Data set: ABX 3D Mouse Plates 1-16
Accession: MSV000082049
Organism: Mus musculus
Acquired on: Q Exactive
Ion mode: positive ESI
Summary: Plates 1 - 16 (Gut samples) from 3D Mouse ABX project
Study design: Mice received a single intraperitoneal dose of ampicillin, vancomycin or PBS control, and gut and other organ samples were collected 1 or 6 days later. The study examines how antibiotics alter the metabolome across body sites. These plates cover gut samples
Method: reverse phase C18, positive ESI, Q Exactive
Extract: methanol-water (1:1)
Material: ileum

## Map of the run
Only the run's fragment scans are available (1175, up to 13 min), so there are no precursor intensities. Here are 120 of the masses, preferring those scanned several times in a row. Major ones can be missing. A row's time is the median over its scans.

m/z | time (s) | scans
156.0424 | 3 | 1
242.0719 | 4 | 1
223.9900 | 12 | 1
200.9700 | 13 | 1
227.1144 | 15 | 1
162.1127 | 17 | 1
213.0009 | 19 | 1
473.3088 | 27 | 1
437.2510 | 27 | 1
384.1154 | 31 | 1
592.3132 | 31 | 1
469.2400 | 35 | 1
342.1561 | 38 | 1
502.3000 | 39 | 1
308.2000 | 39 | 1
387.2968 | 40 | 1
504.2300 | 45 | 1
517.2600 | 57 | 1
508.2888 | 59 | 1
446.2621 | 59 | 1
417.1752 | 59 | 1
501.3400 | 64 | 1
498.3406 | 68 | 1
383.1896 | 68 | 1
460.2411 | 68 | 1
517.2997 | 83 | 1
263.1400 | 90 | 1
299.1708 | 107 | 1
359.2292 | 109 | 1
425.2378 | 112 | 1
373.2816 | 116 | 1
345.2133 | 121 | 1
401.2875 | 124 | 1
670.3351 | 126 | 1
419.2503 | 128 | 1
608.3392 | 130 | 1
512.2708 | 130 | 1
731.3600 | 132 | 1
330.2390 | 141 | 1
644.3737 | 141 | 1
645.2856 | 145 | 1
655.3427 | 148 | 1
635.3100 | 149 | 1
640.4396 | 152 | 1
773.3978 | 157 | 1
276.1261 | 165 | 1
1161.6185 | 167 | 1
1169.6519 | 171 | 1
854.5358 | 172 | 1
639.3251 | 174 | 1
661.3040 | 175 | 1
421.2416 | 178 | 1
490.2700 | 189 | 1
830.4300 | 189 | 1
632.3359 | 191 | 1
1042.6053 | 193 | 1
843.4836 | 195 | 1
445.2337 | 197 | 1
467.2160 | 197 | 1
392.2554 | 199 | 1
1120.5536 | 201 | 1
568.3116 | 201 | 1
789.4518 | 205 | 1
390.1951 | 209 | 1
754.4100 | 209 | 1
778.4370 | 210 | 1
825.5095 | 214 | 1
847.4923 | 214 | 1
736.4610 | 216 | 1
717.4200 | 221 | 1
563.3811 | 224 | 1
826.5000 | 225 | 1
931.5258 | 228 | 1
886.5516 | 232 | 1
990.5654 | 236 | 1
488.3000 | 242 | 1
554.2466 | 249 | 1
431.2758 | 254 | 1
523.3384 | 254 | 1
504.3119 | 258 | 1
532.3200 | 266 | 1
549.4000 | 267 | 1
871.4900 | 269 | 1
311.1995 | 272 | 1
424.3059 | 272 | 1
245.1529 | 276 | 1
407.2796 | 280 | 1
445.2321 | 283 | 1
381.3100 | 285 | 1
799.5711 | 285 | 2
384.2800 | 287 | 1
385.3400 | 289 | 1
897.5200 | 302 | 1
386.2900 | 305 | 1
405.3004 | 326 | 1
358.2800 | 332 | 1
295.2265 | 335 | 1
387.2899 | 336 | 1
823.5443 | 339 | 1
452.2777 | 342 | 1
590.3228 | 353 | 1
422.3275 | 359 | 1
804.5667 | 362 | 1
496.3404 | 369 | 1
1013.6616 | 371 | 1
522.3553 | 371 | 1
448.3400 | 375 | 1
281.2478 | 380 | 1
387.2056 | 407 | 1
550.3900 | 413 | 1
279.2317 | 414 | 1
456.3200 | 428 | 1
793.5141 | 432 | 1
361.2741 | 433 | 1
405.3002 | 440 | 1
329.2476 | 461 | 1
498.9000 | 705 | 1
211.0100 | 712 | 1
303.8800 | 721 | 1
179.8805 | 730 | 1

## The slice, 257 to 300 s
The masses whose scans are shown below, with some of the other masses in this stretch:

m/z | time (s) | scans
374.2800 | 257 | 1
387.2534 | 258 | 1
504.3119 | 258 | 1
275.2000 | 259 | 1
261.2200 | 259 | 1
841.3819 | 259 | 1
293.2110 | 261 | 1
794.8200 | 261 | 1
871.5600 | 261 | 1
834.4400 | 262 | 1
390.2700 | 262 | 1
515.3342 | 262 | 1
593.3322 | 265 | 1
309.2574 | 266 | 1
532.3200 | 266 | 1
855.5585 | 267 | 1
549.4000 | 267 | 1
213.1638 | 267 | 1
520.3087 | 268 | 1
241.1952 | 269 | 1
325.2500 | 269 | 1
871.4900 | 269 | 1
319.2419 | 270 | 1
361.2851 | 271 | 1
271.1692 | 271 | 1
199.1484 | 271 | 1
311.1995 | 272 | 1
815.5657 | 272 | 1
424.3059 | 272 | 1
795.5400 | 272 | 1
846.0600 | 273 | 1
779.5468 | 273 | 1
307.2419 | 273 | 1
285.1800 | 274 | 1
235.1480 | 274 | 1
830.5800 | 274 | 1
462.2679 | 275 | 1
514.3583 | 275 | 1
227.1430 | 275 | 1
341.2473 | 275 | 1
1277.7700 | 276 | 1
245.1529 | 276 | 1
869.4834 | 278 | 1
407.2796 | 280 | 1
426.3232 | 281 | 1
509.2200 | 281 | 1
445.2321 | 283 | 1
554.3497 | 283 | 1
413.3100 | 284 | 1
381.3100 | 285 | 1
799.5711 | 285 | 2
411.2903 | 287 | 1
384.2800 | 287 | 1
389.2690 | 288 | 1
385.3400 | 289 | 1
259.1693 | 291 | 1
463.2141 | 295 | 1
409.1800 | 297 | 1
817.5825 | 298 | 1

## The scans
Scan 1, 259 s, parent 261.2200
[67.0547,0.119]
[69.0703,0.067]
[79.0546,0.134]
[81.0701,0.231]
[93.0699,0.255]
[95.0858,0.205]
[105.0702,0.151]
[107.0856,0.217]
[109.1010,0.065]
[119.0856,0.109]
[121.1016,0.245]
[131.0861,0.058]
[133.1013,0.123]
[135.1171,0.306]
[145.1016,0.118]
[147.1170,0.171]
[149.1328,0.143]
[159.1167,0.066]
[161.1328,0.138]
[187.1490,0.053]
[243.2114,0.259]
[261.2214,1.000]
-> Small ions: 161.1328 C12H17+, 159.1167 C12H15+, 149.1328 C11H17+, 147.1170 C11H15+, 145.1016 C11H13+, 135.1171 C10H15+, 133.1013 C10H13+, 131.0861 C10H11+, 121.1016 C9H13+, 119.0856 C9H11+, 109.1010 C8H13+, 107.0856 C8H11+, 105.0702 C8H9+, 95.0858 C7H11+, 93.0699 C7H9+, 81.0701 C6H9+, 79.0546 C6H7+, 69.0703 C5H9+, 67.0547 C5H7+. No formula scored well. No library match.

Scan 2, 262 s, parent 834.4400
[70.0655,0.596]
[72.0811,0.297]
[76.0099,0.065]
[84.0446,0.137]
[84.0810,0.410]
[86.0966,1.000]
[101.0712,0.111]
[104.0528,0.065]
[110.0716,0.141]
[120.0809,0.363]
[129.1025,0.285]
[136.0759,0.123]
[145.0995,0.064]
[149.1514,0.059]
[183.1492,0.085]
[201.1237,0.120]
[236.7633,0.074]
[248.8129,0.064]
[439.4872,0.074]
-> Small ions: 136.0759 C8H10NO+, 120.0809 C8H10N+, 110.0716 C5H8N3+, 101.0712 C4H9N2O+, 86.0966 C5H12N+, 84.0810 C5H10N+, 84.0446 C4H6NO+, 72.0811 C4H10N+, 70.0655 C4H8N+. No formula scored well. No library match.

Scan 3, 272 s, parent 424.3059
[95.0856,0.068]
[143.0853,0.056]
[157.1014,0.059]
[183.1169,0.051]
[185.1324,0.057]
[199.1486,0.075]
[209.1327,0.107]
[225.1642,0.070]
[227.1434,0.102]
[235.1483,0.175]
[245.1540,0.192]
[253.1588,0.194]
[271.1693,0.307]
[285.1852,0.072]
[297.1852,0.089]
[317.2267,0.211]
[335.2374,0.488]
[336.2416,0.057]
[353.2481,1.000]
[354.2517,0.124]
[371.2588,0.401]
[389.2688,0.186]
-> Tentatively 7-Ketodeoxycholic acid, CC(CCC(=O)O)C1CCC2C3C(=O)CC4CC(O)CCC4(C)C3CC(O)C12C (C24H38O5, [M+NH4]+). Confidence 0.67.
Peak assignments:
- 389.2688 C24H37O4+ (H2O + NH3 lost)
- 371.2588 C24H35O3+ (2 H2O + NH3 lost)
- 353.2481 C24H33O2+
- 335.2374 C24H31O+
- 227.1434 C16H19O+
- 225.1642 C17H21+
- 209.1327 C16H17+
- 199.1486 C15H19+
- 185.1324 C14H17+
- 183.1169 C14H15+
- 157.1014 C12H13+
- 143.0853 C11H11+
- 95.0856 C7H11+
Chance of each structure for C24H38O5 [M+NH4]+:
- 7-Ketodeoxycholic acid, CC(CCC(=O)O)C1CCC2C3C(=O)CC4CC(O)CCC4(C)C3CC(O)C12C: 0.67
- none of these: 0.33

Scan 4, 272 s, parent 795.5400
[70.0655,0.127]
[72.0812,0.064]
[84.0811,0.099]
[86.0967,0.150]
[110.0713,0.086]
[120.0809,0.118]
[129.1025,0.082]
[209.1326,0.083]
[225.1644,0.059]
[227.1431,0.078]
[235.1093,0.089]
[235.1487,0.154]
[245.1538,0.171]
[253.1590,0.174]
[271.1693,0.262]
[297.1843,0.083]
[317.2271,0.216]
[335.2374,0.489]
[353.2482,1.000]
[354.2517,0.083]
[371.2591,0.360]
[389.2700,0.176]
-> Small ions: 120.0809 C8H10N+, 110.0713 C5H8N3+, 86.0967 C5H12N+, 84.0811 C5H10N+, 72.0812 C4H10N+, 70.0655 C4H8N+. No formula scored well. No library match.

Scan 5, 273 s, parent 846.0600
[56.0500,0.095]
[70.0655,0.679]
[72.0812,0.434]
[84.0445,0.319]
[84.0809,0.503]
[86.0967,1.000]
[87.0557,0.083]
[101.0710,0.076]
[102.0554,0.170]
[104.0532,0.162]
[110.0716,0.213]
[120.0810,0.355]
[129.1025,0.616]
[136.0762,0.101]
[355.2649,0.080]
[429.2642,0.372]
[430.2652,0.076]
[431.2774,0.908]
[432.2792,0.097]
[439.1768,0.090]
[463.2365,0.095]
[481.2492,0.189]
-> Small ions: 136.0762 C8H10NO+, 120.0810 C8H10N+, 110.0716 C5H8N3+, 102.0554 C4H8NO2+, 101.0710 C4H9N2O+, 87.0557 C3H7N2O+, 86.0967 C5H12N+, 84.0809 C5H10N+, 84.0445 C4H6NO+, 72.0812 C4H10N+, 70.0655 C4H8N+, 56.0500 C3H6N+. No formula scored well. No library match.

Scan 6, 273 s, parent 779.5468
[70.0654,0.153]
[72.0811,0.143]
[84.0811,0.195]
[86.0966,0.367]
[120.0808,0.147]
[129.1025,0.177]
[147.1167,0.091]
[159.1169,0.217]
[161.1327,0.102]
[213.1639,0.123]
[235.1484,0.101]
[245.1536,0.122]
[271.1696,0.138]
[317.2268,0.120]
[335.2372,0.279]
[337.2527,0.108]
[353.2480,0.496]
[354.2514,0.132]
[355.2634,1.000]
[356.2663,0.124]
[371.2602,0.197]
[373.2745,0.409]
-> Small ions: 161.1327 C12H17+, 159.1169 C12H15+, 147.1167 C11H15+, 120.0808 C8H10N+, 86.0966 C5H12N+, 84.0811 C5H10N+, 72.0811 C4H10N+, 70.0654 C4H8N+. No formula scored well. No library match.

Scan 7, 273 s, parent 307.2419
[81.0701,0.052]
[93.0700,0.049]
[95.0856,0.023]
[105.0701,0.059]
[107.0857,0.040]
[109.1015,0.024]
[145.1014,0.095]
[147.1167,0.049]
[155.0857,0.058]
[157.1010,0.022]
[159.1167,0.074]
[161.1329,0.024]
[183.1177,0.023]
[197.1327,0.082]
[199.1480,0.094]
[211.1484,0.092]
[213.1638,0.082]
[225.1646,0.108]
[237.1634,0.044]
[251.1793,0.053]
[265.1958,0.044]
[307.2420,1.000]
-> Tentative composition C23H31+. This ion alone may not settle the call. Confidence 0.82.
Peak assignments:
- 307.2420 C23H31+ (precursor)
- 265.1958 C20H25+ (C3H6 lost)
- 251.1793 C19H23+ (C4H8 lost)
- 237.1634 C18H21+ (C5H10 lost)
- 225.1646 C17H21+ (C6H10 lost)
- 213.1638 C16H21+ (C7H10 lost)
- 211.1484 C16H19+ (C7H12 lost)
- 199.1480 C15H19+
- 197.1327 C15H17+
- 183.1177 C14H15+
- 161.1329 C12H17+
- 159.1167 C12H15+
- 157.1010 C12H13+
- 155.0857 C12H11+
- 147.1167 C11H15+
- 145.1014 C11H13+
- 109.1015 C8H13+
- 107.0857 C8H11+
- 105.0701 C8H9+
- 95.0856 C7H11+
- 93.0700 C7H9+
- 81.0701 C6H9+

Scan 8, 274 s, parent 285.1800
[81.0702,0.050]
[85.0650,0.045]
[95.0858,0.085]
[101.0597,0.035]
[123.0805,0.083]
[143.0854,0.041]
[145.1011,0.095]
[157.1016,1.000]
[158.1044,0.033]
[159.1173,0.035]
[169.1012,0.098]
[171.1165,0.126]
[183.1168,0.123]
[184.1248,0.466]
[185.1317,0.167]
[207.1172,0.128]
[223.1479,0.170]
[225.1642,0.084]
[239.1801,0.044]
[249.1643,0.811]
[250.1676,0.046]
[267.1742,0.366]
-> Small ions: 123.0805 C8H11O+, 95.0858 C7H11+, 81.0702 C6H9+. No formula scored well. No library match.

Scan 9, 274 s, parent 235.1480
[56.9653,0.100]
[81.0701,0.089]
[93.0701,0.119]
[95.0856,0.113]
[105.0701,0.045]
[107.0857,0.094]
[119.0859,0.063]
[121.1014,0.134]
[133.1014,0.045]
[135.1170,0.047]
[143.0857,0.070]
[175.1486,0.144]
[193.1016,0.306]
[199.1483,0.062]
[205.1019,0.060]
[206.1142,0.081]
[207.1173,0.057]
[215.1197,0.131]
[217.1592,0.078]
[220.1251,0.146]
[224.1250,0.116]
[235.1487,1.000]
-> Losses from the precursor: C2H4 to 207.1173, C3H6 to 193.1016. Small ions: 143.0857 C11H11+, 119.0859 C9H11+, 105.0701 C8H9+. Ranked ion formulas (unconfirmed): C18H19+ 0.50. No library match.

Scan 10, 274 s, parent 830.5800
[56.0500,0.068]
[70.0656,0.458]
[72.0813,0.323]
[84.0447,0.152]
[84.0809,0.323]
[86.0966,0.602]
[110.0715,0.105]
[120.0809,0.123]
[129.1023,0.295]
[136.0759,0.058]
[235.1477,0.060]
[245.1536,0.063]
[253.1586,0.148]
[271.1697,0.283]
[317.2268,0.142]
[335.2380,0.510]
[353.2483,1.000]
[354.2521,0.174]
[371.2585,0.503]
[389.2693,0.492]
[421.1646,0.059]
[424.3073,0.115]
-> Appears at about the same time as scan 3, and together they fit one molecule, C24H38O5, as [M+NH4]+ there and [2M+NH4]+ here. Tentatively 7-Ketodeoxycholic acid, CC(CCC(=O)O)C1CCC2C3C(=O)CC4CC(O)CCC4(C)C3CC(O)C12C (C24H38O5, [2M+NH4]+). Confidence 0.57. Likely class: Steroids and steroid derivatives. This ion alone may not settle the call.
Peak assignments:
- 424.3073 C24H42NO5+
- 421.1646 C25H25O6+
- 389.2693 C24H37O4+
- 371.2585 C24H35O3+
- 353.2483 C24H33O2+
- 335.2380 C24H31O+
- 317.2268 C24H29+
- 271.1697 C18H23O2+
- 253.1586 C18H21O+
- 245.1536 C16H21O2+
- 235.1477 C18H19+
- 136.0759 C8H10NO+
- 120.0809 C8H10N+
- 86.0966 C5H12N+
- 84.0809 C5H10N+
- 84.0447 C4H6NO+
- 72.0813 C4H10N+
- 70.0656 C4H8N+
- 56.0500 C3H6N+

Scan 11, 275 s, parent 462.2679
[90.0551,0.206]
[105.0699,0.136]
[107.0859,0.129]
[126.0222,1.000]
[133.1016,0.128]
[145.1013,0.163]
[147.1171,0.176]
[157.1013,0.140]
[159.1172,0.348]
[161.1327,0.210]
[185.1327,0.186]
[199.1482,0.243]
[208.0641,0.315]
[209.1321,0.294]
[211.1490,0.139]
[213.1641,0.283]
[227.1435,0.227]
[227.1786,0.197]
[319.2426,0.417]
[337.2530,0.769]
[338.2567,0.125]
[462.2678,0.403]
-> Tentative composition C26H40NO4S+. Confidence 0.64.
Peak assignments:
- 462.2678 C26H40NO4S+ (precursor)
- 337.2530 C24H33O+
- 319.2426 C24H31+
- 227.1435 C16H19O+
- 213.1641 C16H21+
- 211.1490 C16H19+
- 209.1321 C16H17+
- 208.0641 C7H14NO4S+
- 199.1482 C15H19+
- 185.1327 C14H17+
- 161.1327 C12H17+
- 159.1172 C12H15+
- 157.1013 C12H13+
- 147.1171 C11H15+
- 145.1013 C11H13+
- 133.1016 C10H13+
- 126.0222 C2H8NO3S+
- 107.0859 C8H11+
- 105.0699 C8H9+
- 90.0551 C3H8NO2+

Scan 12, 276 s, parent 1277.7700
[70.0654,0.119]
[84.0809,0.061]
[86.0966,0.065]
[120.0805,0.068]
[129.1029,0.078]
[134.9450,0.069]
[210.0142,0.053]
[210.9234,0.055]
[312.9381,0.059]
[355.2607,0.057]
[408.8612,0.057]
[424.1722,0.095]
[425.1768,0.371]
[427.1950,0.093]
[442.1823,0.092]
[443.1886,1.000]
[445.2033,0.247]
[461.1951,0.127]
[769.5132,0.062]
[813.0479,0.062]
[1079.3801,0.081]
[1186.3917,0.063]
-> Small ions: 120.0805 C8H10N+, 86.0966 C5H12N+, 84.0809 C5H10N+, 70.0654 C4H8N+. No formula scored well. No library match.

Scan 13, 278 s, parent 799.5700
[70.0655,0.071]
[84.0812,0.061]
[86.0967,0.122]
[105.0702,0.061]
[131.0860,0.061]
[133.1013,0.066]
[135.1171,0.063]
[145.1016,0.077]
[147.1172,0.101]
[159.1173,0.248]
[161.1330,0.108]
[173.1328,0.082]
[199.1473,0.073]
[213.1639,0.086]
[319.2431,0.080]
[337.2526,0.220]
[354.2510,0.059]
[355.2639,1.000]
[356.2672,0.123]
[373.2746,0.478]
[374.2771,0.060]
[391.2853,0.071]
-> Small ions: 173.1328 C13H17+, 161.1330 C12H17+, 159.1173 C12H15+, 147.1172 C11H15+, 145.1016 C11H13+, 135.1171 C10H15+, 133.1013 C10H13+, 131.0860 C10H11+, 105.0702 C8H9+, 86.0967 C5H12N+, 84.0812 C5H10N+, 70.0655 C4H8N+. No formula scored well. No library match.

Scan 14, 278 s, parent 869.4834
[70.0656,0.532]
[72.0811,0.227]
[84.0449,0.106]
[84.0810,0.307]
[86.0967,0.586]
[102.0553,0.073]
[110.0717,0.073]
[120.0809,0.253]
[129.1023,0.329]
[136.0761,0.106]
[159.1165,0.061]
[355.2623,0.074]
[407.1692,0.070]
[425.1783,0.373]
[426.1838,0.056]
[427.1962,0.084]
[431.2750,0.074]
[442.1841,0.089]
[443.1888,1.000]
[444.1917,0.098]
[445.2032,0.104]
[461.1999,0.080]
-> Small ions: 159.1165 C12H15+, 136.0761 C8H10NO+, 120.0809 C8H10N+, 110.0717 C5H8N3+, 102.0553 C4H8NO2+, 86.0967 C5H12N+, 84.0810 C5H10N+, 84.0449 C4H6NO+, 72.0811 C4H10N+, 70.0656 C4H8N+. No formula scored well. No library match.

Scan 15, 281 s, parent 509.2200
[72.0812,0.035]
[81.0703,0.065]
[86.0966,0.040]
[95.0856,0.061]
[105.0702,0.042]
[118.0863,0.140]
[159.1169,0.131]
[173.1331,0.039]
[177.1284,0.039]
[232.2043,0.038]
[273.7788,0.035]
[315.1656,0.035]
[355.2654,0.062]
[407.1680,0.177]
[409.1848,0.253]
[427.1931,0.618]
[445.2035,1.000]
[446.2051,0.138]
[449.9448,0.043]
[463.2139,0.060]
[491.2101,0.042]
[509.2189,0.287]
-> Losses from the precursor: CH2O2 + H2O to 445.2035. Small ions: 159.1169 C12H15+, 118.0863 C5H12NO2+, 95.0856 C7H11+, 81.0703 C6H9+. No formula scored well. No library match.

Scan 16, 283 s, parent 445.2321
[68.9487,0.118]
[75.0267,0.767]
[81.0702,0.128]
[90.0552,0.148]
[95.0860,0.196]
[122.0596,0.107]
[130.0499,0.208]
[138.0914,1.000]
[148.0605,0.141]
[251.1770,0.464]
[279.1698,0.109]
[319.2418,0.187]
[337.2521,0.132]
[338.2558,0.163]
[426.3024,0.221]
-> Small ions: 138.0914 C8H12NO+, 130.0499 C5H8NO3+, 95.0860 C7H11+, 90.0552 C3H8NO2+, 81.0702 C6H9+. No formula scored well. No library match.

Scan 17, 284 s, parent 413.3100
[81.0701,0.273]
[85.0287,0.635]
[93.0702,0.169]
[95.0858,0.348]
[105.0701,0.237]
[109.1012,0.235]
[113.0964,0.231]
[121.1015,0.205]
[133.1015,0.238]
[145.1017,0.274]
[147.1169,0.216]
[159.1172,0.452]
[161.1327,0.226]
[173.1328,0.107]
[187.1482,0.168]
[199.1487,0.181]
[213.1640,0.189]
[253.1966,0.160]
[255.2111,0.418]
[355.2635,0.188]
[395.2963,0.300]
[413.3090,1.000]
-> Small ions: 173.1328 C13H17+, 161.1327 C12H17+, 159.1172 C12H15+, 147.1169 C11H15+, 145.1017 C11H13+, 133.1015 C10H13+, 121.1015 C9H13+, 113.0964 C7H13O+, 109.1012 C8H13+, 105.0701 C8H9+, 95.0858 C7H11+, 93.0702 C7H9+, 85.0287 C4H5O2+, 81.0701 C6H9+. No formula scored well. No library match.

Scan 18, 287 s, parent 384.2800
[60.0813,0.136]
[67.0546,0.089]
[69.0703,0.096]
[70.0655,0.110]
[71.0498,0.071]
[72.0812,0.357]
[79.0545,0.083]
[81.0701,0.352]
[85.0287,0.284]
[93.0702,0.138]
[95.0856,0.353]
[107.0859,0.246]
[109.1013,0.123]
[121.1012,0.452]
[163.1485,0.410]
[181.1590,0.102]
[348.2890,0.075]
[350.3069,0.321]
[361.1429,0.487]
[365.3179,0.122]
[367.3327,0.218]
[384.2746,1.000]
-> Small ions: 163.1485 C12H19+, 121.1012 C9H13+, 109.1013 C8H13+, 107.0859 C8H11+, 95.0856 C7H11+, 93.0702 C7H9+, 85.0287 C4H5O2+, 81.0701 C6H9+, 79.0545 C6H7+, 72.0812 C4H10N+, 71.0498 C4H7O+, 70.0655 C4H8N+, 69.0703 C5H9+, 67.0546 C5H7+, 60.0813 C3H10N+. No formula scored well. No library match.

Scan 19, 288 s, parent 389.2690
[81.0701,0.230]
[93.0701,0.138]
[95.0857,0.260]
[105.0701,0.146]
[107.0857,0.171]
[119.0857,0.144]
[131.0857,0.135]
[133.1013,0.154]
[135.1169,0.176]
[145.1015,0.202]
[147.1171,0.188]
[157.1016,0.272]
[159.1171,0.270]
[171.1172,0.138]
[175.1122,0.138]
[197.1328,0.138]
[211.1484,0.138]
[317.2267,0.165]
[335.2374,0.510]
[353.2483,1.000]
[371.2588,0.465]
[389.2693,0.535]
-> Ion C24H37O4+, likely [M+H-2H2O]+ of C24H40O6; structure open. Confidence 0.83.
Peak assignments:
- 389.2693 C24H37O4+ (precursor)
- 371.2588 C24H35O3+ (H2O lost)
- 353.2483 C24H33O2+ (2 H2O lost)
- 335.2374 C24H31O+ (3 H2O lost)
- 317.2267 C24H29+
- 211.1484 C16H19+
- 197.1328 C15H17+
- 175.1122 C12H15O+
- 171.1172 C13H15+
- 159.1171 C12H15+
- 157.1016 C12H13+
- 147.1171 C11H15+
- 145.1015 C11H13+
- 135.1169 C10H15+
- 133.1013 C10H13+
- 131.0857 C10H11+
- 119.0857 C9H11+
- 107.0857 C8H11+
- 105.0701 C8H9+
- 95.0857 C7H11+
- 93.0701 C7H9+
- 81.0701 C6H9+
Chance of each structure:
- 3beta,7alpha,12alpha-Trihydroxychol-5-en-24-oic Acid, CC(CCC(=O)O)C1CCC2C3C(O)C=C4CC(O)CCC4(C)C3CC(O)C12C as [M+H-H2O]+: 0.11
- CC(CCC(=O)O)C1CCC2C3C(O)C(O)C4CC(O)CCC4(C)C3CC(O)C12C as [M+H-2H2O]+: 0.05
- CC(CCC(=O)O)C1CCC2C3C(=O)C(O)C4CC(O)CCC4(C)C3CCC12C as [M+H-H2O]+: 0.04
- none of these: 0.80

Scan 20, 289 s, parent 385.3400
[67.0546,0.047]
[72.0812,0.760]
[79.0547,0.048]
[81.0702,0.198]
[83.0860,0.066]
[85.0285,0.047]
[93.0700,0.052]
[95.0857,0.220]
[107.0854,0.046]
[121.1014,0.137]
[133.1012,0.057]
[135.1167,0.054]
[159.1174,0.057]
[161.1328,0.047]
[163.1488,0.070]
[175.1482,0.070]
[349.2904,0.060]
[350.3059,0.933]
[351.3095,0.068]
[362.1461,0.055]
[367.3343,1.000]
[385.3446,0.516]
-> Small ions: 163.1488 C12H19+, 159.1174 C12H15+, 135.1167 C10H15+, 133.1012 C10H13+, 121.1014 C9H13+, 95.0857 C7H11+, 93.0700 C7H9+, 83.0860 C6H11+, 81.0702 C6H9+, 72.0812 C4H10N+. No formula scored well. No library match.

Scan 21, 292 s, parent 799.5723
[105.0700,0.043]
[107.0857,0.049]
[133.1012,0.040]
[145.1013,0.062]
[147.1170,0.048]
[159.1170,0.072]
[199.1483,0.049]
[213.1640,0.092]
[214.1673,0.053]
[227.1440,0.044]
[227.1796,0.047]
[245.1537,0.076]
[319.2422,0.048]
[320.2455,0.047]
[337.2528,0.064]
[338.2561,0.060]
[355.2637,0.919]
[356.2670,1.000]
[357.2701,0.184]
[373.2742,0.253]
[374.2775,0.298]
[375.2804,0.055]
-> Tentative composition C48H79O9+. This ion alone may not settle the call. Much of the strong signal is not assigned to this ion.

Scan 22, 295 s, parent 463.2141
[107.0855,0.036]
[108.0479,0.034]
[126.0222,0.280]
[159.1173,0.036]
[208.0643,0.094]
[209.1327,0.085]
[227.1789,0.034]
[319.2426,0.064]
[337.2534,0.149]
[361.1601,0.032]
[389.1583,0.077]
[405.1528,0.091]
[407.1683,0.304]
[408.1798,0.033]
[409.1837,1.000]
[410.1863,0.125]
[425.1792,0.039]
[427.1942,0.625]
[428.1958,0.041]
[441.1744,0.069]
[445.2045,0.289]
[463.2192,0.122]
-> Losses from the precursor: H2O to 445.2045, 2 H2O to 427.1942, 3 H2O to 409.1837. No formula scored well. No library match.

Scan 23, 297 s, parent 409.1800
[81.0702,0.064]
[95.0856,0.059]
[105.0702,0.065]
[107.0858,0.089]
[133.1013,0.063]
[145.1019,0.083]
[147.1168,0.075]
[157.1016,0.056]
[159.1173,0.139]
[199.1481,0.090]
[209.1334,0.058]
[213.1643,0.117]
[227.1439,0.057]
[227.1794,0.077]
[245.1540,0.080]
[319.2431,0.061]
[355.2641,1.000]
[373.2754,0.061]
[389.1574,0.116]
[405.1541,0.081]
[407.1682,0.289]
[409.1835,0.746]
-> Small ions: 159.1173 C12H15+, 157.1016 C12H13+, 147.1168 C11H15+, 145.1019 C11H13+, 133.1013 C10H13+, 107.0858 C8H11+, 105.0702 C8H9+, 95.0856 C7H11+, 81.0702 C6H9+. No formula scored well. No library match.

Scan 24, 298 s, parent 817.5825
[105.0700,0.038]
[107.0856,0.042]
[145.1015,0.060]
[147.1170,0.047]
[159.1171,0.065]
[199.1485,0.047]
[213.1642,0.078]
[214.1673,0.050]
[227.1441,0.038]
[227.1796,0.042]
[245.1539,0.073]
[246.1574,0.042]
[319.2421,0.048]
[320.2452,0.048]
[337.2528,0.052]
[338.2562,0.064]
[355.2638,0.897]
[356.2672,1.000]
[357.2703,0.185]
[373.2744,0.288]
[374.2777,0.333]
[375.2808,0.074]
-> The ion is C48H81O10+. Much of the strong signal is not assigned to this ion.

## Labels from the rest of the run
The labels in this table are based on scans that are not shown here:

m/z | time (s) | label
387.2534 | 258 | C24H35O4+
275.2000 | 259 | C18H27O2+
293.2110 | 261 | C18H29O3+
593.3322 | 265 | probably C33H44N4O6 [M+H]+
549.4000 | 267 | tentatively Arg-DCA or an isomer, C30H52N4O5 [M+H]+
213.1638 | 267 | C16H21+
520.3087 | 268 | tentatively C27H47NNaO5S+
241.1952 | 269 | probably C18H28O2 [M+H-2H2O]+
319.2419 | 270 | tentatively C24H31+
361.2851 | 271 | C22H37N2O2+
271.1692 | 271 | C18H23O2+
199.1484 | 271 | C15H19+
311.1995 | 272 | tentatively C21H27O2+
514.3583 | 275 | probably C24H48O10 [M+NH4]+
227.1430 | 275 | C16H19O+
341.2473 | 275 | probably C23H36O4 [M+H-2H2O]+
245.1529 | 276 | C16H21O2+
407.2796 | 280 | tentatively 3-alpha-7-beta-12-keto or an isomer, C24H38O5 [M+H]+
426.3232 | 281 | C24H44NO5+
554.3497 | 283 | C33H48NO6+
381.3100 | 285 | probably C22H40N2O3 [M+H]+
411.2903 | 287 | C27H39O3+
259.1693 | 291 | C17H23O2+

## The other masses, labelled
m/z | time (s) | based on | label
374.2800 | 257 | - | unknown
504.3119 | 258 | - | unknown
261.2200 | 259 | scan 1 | unknown
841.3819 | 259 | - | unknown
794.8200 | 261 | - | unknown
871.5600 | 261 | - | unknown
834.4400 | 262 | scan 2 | unknown
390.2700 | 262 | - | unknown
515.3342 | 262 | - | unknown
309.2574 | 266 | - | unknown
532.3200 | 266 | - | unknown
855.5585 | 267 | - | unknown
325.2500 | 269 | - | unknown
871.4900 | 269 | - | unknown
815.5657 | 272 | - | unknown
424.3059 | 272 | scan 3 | tentatively 7-Ketodeoxycholic acid, C24H38O5 [M+NH4]+
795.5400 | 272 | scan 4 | unknown
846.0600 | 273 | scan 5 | unknown
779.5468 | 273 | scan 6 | unknown
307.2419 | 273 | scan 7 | tentatively C23H31+
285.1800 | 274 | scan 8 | unknown
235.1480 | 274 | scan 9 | unknown
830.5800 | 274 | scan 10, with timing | probably [2M+NH4]+ of the molecule that gives 424.3059 (tentatively 7-Ketodeoxycholic acid)
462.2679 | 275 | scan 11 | tentatively C26H40NO4S+
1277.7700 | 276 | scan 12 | unknown
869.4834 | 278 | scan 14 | unknown
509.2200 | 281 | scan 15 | unknown
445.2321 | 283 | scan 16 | unknown
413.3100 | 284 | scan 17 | unknown
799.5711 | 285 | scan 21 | tentatively C48H79O9+ (the spectrum may be mixed)
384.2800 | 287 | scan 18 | unknown
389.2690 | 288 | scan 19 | probably C24H40O6 [M+H-2H2O]+
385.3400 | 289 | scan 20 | unknown
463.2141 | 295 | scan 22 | unknown
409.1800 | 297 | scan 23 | unknown
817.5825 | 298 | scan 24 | probably C48H81O10+ (the spectrum may be mixed)

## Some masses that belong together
- At 272 s, 2 masses probably come from one molecule, tentatively 7-Ketodeoxycholic acid (C24H38O5): 424.3059 [M+NH4]+ and 830.5800 [2M+NH4]+.